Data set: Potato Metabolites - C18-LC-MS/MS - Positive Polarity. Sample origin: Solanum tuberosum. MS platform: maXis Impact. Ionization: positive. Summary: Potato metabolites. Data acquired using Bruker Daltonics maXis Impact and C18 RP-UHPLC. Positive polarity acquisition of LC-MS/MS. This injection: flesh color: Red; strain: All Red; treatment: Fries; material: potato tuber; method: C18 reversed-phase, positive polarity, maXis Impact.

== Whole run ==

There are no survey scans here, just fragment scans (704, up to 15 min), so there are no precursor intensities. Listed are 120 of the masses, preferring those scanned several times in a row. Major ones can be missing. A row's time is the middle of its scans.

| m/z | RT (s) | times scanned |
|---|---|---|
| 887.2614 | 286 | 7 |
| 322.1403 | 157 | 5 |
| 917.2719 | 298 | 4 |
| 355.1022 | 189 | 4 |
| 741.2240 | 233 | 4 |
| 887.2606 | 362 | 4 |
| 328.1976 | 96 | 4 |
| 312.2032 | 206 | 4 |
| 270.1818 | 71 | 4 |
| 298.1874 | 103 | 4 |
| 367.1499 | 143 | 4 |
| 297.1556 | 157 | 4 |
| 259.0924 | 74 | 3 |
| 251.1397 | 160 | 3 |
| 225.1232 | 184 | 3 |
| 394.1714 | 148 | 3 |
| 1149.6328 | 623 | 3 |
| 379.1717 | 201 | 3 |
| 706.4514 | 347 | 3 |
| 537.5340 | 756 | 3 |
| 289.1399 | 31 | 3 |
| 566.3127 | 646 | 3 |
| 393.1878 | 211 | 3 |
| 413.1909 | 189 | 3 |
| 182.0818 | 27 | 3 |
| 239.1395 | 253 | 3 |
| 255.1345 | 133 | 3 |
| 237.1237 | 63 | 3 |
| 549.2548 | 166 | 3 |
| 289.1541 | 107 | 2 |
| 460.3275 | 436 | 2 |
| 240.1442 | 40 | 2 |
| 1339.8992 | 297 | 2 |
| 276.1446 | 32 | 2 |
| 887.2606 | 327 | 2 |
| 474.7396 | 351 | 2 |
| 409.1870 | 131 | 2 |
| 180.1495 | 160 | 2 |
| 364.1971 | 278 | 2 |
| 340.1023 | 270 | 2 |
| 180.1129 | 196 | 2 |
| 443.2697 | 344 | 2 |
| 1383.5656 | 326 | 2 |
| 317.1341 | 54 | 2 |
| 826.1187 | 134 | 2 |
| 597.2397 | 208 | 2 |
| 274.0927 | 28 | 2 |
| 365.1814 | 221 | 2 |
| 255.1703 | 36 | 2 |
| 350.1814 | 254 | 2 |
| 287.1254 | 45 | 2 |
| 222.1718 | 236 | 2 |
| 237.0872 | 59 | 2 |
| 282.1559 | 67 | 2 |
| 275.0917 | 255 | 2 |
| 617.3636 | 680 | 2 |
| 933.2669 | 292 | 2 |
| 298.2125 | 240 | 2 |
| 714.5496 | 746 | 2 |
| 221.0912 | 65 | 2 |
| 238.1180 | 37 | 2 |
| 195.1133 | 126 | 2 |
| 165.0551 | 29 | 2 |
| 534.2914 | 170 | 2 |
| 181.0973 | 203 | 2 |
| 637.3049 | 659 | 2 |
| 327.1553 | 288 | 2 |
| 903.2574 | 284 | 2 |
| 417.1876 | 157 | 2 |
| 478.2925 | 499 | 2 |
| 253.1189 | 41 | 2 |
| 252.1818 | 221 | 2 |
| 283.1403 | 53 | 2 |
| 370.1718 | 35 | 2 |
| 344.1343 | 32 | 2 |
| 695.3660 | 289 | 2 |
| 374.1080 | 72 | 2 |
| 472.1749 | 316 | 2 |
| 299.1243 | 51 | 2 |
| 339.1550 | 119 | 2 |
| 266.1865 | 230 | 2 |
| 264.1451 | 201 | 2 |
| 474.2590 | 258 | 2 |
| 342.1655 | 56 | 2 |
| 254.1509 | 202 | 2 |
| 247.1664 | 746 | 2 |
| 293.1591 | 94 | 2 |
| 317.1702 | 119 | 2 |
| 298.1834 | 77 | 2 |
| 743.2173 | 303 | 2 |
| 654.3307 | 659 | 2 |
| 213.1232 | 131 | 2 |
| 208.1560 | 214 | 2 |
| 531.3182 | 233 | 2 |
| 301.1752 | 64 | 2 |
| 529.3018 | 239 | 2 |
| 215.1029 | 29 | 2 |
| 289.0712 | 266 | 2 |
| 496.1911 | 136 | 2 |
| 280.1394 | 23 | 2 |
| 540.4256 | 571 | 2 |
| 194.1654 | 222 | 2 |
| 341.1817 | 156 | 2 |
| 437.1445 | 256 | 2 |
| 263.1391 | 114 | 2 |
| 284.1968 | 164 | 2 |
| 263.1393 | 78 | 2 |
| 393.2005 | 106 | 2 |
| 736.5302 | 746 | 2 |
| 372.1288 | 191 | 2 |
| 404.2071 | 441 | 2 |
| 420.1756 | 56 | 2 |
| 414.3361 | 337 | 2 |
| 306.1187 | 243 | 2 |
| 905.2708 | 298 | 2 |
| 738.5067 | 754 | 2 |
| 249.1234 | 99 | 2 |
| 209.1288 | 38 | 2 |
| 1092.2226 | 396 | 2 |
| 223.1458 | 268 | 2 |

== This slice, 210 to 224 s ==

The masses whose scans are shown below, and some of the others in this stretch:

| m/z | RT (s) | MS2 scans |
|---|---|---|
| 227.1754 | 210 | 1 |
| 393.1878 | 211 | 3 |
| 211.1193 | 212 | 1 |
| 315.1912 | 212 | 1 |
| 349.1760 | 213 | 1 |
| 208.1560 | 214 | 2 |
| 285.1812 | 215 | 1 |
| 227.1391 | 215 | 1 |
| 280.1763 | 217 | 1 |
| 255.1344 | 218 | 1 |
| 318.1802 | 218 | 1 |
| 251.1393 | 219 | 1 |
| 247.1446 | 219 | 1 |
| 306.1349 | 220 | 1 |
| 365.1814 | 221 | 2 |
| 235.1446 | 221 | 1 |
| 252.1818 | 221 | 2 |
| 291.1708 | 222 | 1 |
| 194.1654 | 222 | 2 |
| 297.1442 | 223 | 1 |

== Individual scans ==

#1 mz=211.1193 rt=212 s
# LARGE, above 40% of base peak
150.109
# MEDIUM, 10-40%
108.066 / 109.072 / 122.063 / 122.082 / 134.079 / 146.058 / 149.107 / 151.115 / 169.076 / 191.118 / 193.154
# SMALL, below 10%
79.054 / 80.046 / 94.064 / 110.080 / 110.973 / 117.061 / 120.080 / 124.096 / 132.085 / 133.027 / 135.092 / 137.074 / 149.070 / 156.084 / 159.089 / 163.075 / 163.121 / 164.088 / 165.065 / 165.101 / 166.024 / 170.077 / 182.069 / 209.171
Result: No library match. Formula: undetermined. Low-mass fragments fit 149.107 C9H13N2+, 79.054 C6H7+.

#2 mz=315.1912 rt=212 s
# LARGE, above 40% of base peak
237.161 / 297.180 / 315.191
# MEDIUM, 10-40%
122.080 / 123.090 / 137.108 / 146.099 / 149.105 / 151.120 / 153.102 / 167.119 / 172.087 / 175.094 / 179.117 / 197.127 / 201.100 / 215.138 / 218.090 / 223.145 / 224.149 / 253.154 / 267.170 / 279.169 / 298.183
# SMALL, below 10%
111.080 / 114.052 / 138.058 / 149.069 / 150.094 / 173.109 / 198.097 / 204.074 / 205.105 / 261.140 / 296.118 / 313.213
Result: Best ion formula, uncertain: C15H27N2O5+. A better scan would help confirm this. Estimated probability 0.76.
Fragment ions:
  111.080 = C7H11O+
  122.080 = C4H12NO3+
  137.108 = C8H13N2+
  153.102 = C8H13N2O+
  167.119 = C9H15N2O+
  172.087 = C12H12O+•
  179.117 = C10H15N2O+
  197.127 = C10H17N2O2+
  205.105 = C9H17O5+
  215.138 = C10H19N2O3+
  223.145 = C12H19N2O2+
  237.161 = C13H21N2O2+
  253.154 = C13H21N2O3+
  267.170 = C14H23N2O3+
  279.169 = C15H23N2O3+
  297.180 = C15H25N2O4+
  315.191 = precursor

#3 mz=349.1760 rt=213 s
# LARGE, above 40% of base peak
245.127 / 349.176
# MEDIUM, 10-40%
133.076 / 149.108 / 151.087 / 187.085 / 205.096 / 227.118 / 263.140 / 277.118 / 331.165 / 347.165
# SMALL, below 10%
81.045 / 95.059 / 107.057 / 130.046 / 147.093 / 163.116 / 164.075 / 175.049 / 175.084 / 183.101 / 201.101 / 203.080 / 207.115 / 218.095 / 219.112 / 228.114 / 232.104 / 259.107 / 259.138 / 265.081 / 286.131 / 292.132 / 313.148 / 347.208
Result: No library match. Ranked ion formulas (unconfirmed): C18H25N2O5+, score 0.69. Top candidate: [M+H]+ of C18H24N2O5. Assuming C18H25N2O5+: assigned product ions: 331.165 C18H23N2O4+, 277.118 C14H17N2O4+, 265.081 C12H13N2O5+, 263.140 C14H19N2O3+, 259.107 C14H15N2O3+, 245.127 C14H17N2O2+, 227.118 C14H15N2O+, 219.112 C12H15N2O2+, 218.095 C16H12N+, 207.115 C16H15+, 205.096 C11H13N2O2+, 201.101 C12H13N2O+, 187.085 C11H11N2O+, 183.101 C10H15O3+, 175.049 C9H7N2O2+, 151.087 C8H11N2O+, 149.108 C9H13N2+, 133.076 C8H9N2+, 95.059 C5H7N2+, 81.045 C4H5N2+. Precursor loses H2O to 331.165.

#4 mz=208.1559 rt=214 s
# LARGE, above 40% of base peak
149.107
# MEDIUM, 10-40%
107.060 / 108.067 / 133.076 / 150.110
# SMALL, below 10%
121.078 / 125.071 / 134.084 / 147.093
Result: Best ion formula, uncertain: C10H18N5+. The call may need more than this one scan. Estimated probability 0.70.
Fragment ions:
  107.060 = C6H7N2+
  108.067 = C6H8N2+•
  133.076 = C8H9N2+
  149.107 = C9H13N2+

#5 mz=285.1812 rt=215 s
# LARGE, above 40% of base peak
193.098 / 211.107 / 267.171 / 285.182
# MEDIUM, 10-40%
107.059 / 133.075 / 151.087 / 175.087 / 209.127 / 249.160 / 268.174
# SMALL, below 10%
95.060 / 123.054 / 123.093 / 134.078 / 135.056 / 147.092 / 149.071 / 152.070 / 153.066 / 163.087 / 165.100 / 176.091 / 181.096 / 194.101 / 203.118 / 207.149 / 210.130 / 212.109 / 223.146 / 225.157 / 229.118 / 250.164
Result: Best ion formula, uncertain: C14H25N2O4+. Estimated probability 0.70.
Fragment ions:
  95.060 = C5H7N2+
  107.059 = C6H7N2+
  123.093 = C7H11N2+
  133.075 = C8H9N2+
  135.056 = C7H7N2O+
  147.092 = C9H11N2+
  149.071 = C8H9N2O+
  151.087 = C8H11N2O+
  152.070 = C8H10NO2+
  153.066 = C7H9N2O2+
  181.096 = C9H13N2O2+
  203.118 = C12H15N2O+
  207.149 = C12H19N2O+
  211.107 = C10H15N2O3+
  229.118 = C10H17N2O4+
  249.160 = C14H21N2O2+
  267.171 = C14H23N2O3+
  285.182 = precursor

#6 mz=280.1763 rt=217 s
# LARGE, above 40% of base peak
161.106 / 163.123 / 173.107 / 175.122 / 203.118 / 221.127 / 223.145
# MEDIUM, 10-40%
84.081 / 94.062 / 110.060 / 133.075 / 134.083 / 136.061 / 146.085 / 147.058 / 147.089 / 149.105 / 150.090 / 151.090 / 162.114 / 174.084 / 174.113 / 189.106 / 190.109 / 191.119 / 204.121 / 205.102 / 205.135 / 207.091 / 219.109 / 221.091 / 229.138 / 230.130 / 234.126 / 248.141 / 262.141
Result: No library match. Formula: undetermined. Low-mass fragments fit 163.123 C10H15N2+, 84.081 C5H10N+.

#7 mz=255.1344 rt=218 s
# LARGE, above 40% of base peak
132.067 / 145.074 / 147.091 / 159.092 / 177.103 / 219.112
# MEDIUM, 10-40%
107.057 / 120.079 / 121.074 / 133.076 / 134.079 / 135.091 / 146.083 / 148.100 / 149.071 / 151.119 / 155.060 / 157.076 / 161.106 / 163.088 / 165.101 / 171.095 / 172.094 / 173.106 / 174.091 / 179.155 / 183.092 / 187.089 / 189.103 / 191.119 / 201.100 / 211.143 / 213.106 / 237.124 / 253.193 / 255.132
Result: C12H19N2O4+; most likely C12H18N2O4 as [M+H]+. No structure assigned. Estimated probability 0.93.
Fragment ions:
  132.067 = C8H8N2+•
  133.076 = C8H9N2+
  135.091 = C8H11N2+
  146.083 = C9H10N2+•
  147.091 = C9H11N2+
  148.100 = C9H12N2+•
  149.071 = C8H9N2O+
  155.060 = C10H7N2+
  157.076 = C10H9N2+
  159.092 = C10H11N2+
  165.101 = C9H13N2O+
  173.106 = C11H13N2+
  174.091 = C11H12NO+
  177.103 = C10H13N2O+
  183.092 = C12H11N2+
  189.103 = C11H13N2O+
  191.119 = C11H15N2O+
  211.143 = C11H19N2O2+
  219.112 = C12H15N2O2+
  237.124 = C12H17N2O3+
  255.132 = precursor

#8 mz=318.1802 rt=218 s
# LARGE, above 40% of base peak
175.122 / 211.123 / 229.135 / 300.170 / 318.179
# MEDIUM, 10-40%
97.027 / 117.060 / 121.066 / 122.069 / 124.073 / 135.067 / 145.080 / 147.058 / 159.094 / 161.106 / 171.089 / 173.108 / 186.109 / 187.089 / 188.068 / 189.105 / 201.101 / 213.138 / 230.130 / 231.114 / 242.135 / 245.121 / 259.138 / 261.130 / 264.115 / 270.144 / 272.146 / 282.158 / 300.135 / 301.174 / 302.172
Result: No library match. Formula: undetermined. Precursor loses H2O to 300.170, 2 H2O to 282.158. Low-mass fragments fit 121.066 C8H9O+.

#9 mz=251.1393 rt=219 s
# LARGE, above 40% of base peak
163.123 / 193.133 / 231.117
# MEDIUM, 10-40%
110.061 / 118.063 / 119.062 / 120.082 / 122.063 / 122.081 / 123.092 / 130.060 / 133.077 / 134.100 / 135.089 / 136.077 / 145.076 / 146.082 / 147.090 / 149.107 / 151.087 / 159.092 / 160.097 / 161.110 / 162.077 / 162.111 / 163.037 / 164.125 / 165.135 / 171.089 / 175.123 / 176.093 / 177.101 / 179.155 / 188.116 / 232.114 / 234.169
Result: Tentatively Caffeoyl putrescin, NCCCCNC(=O)C=Cc1ccc(O)c(O)c1 (C13H18N2O3, [M+H]+). A better scan would help confirm this. Estimated probability 0.56.
Ranked candidates for C13H18N2O3 [M+H]+:
  Caffeoyl putrescin, NCCCCNC(=O)C=Cc1ccc(O)c(O)c1 (56%)
  something else (44%)
Fragment ions:
  110.061 = C6H8NO+
  120.082 = C8H10N+
  122.081 = C4H12NO3+
  123.092 = C7H11N2+
  133.077 = C8H9N2+
  145.076 = C9H9N2+
  149.107 = C9H13N2+
  151.087 = C8H11N2O+
  159.092 = C10H11N2+
  160.097 = C7H14NO3+
  163.123 = C10H15N2+
  175.123 = C11H15N2+
  177.101 = C10H13N2O+
  179.155 = C11H19N2+
  193.133 = C11H17N2O+

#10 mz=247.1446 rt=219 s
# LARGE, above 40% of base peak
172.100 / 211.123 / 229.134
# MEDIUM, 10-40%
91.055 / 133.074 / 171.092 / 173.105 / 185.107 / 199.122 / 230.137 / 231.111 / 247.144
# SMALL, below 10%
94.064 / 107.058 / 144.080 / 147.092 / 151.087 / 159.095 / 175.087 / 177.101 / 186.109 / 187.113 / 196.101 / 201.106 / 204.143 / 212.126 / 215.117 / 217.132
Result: The ion is C14H19N2O2+. Estimated probability 0.99.
Fragment ions:
  91.055 = C7H7+
  144.080 = C10H10N+
  147.092 = C9H11N2+
  151.087 = C8H11N2O+
  171.092 = C11H11N2+
  172.100 = C11H12N2+•
  175.087 = C10H11N2O+
  177.101 = C10H13N2O+
  185.107 = C12H13N2+
  199.122 = C13H15N2+
  211.123 = C14H15N2+
  215.117 = C13H15N2O+
  229.134 = C14H17N2O+
  231.111 = C13H15N2O2+
  247.144 = precursor

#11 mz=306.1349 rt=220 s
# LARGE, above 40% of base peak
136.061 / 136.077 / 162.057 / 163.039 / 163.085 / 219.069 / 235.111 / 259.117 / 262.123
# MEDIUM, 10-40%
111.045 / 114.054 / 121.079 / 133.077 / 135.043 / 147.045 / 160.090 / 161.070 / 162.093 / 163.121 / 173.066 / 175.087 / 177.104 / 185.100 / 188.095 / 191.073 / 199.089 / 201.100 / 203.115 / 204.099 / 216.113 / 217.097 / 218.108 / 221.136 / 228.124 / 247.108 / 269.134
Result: The ion is C16H20NO5+. A better scan would help confirm this. Some main peaks are unassigned, so the spectrum may be mixed.

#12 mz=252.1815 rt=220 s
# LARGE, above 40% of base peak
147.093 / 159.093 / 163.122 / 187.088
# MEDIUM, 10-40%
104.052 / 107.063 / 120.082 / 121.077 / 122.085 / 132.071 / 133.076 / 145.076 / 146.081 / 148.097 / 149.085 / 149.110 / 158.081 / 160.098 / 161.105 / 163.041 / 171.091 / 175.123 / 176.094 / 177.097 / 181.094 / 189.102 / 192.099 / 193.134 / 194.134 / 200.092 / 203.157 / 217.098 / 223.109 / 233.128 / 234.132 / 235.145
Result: The ion is C12H22N5O+. A better scan would help confirm this.

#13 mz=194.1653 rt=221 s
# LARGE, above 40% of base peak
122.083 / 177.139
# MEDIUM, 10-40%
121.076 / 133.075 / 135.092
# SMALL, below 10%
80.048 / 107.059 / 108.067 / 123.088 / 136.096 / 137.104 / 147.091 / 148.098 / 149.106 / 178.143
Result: C11H20N3+; most likely C11H19N3 as [M+H]+. No structure assigned. Estimated probability 0.97.
Fragment ions:
  80.048 = C5H6N+
  107.059 = C6H7N2+
  121.076 = C7H9N2+
  122.083 = C7H10N2+•
  135.092 = C8H11N2+
  177.139 = C11H17N2+

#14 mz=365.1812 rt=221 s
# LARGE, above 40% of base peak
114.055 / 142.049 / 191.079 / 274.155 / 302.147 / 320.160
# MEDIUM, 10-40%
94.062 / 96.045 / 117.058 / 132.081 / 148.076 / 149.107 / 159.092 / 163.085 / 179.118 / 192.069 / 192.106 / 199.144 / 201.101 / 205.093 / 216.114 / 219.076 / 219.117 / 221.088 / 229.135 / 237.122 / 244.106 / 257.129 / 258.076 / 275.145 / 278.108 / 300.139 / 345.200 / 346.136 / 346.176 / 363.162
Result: Best ion formula, uncertain: C17H25N4O5+. A better scan would help confirm this. Estimated probability 0.81.
Fragment ions:
  96.045 = C5H6NO+
  114.055 = C5H8NO2+
  117.058 = C8H7N+•
  132.081 = C9H10N+
  142.049 = C6H8NO3+
  148.076 = C9H10NO+
  149.107 = C9H13N2+
  159.092 = C10H11N2+
  179.118 = C10H15N2O+
  192.069 = C13H8N2+•
  199.144 = C10H19N2O2+
  201.101 = C12H13N2O+
  205.093 = C6H13N4O4+
  216.114 = C12H14N3O+
  219.076 = C11H11N2O3+
  221.088 = C6H13N4O5+
  229.135 = C14H17N2O+
  237.122 = C12H17N2O3+
  244.106 = C13H14N3O2+
  257.129 = C15H17N2O2+
  258.076 = C14H12NO4+
  274.155 = C15H20N3O2+
  320.160 = C16H22N3O4+

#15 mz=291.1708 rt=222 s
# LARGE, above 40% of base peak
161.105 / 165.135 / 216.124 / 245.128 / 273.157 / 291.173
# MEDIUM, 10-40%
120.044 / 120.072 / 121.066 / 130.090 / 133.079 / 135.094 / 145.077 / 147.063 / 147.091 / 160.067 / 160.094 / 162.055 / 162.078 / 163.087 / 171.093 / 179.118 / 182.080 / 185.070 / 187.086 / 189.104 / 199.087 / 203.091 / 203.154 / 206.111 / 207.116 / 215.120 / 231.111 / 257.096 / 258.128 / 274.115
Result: C16H23N2O3+; most likely C16H22N2O3 as [M+H]+. No structure assigned. Estimated probability 0.87.
Ranked candidates for C16H22N2O3 [M+H]+:
  Procaterol, CCC(NC(C)C)C(O)c1ccc(O)c2nc(O)ccc12 (10%)
  something else (90%)
Fragment ions:
  120.044 = C7H6NO+
  145.077 = C9H9N2+
  147.091 = C9H11N2+
  162.055 = C9H8NO2+
  162.078 = C9H10N2O+•
  163.087 = C9H11N2O+
  171.093 = C11H11N2+
  179.118 = C10H15N2O+
  182.080 = C9H12NO3+
  187.086 = C11H11N2O+
  189.104 = C11H13N2O+
  203.154 = C13H19N2+
  216.124 = C13H16N2O+•
  245.128 = C14H17N2O2+
  291.173 = precursor

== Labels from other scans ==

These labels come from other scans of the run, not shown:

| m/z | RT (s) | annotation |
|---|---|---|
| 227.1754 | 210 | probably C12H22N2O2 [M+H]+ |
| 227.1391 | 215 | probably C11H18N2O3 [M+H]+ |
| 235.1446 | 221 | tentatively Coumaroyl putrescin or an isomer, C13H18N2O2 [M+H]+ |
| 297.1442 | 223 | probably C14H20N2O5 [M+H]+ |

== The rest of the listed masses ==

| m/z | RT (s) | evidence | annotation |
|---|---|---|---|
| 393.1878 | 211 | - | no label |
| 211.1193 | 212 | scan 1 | no label |
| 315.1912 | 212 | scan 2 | tentatively C15H27N2O5+ |
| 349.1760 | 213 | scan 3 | no label |
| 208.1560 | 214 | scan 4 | tentatively C10H18N5+ |
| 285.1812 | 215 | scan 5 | tentatively C14H25N2O4+ |
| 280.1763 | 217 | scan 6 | no label |
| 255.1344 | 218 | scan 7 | probably C12H18N2O4 [M+H]+ |
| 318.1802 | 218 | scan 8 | no label |
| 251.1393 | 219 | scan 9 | tentatively Caffeoyl putrescin, C13H18N2O3 [M+H]+ |
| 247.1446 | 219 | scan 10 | C14H19N2O2+ |
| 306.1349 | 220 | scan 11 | probably C16H20NO5+ (the spectrum may be mixed) |
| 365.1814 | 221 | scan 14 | tentatively C17H25N4O5+ |
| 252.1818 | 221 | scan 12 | probably C12H22N5O+ |
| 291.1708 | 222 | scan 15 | probably C16H22N2O3 [M+H]+ |
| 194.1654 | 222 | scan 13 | probably C11H19N3 [M+H]+ |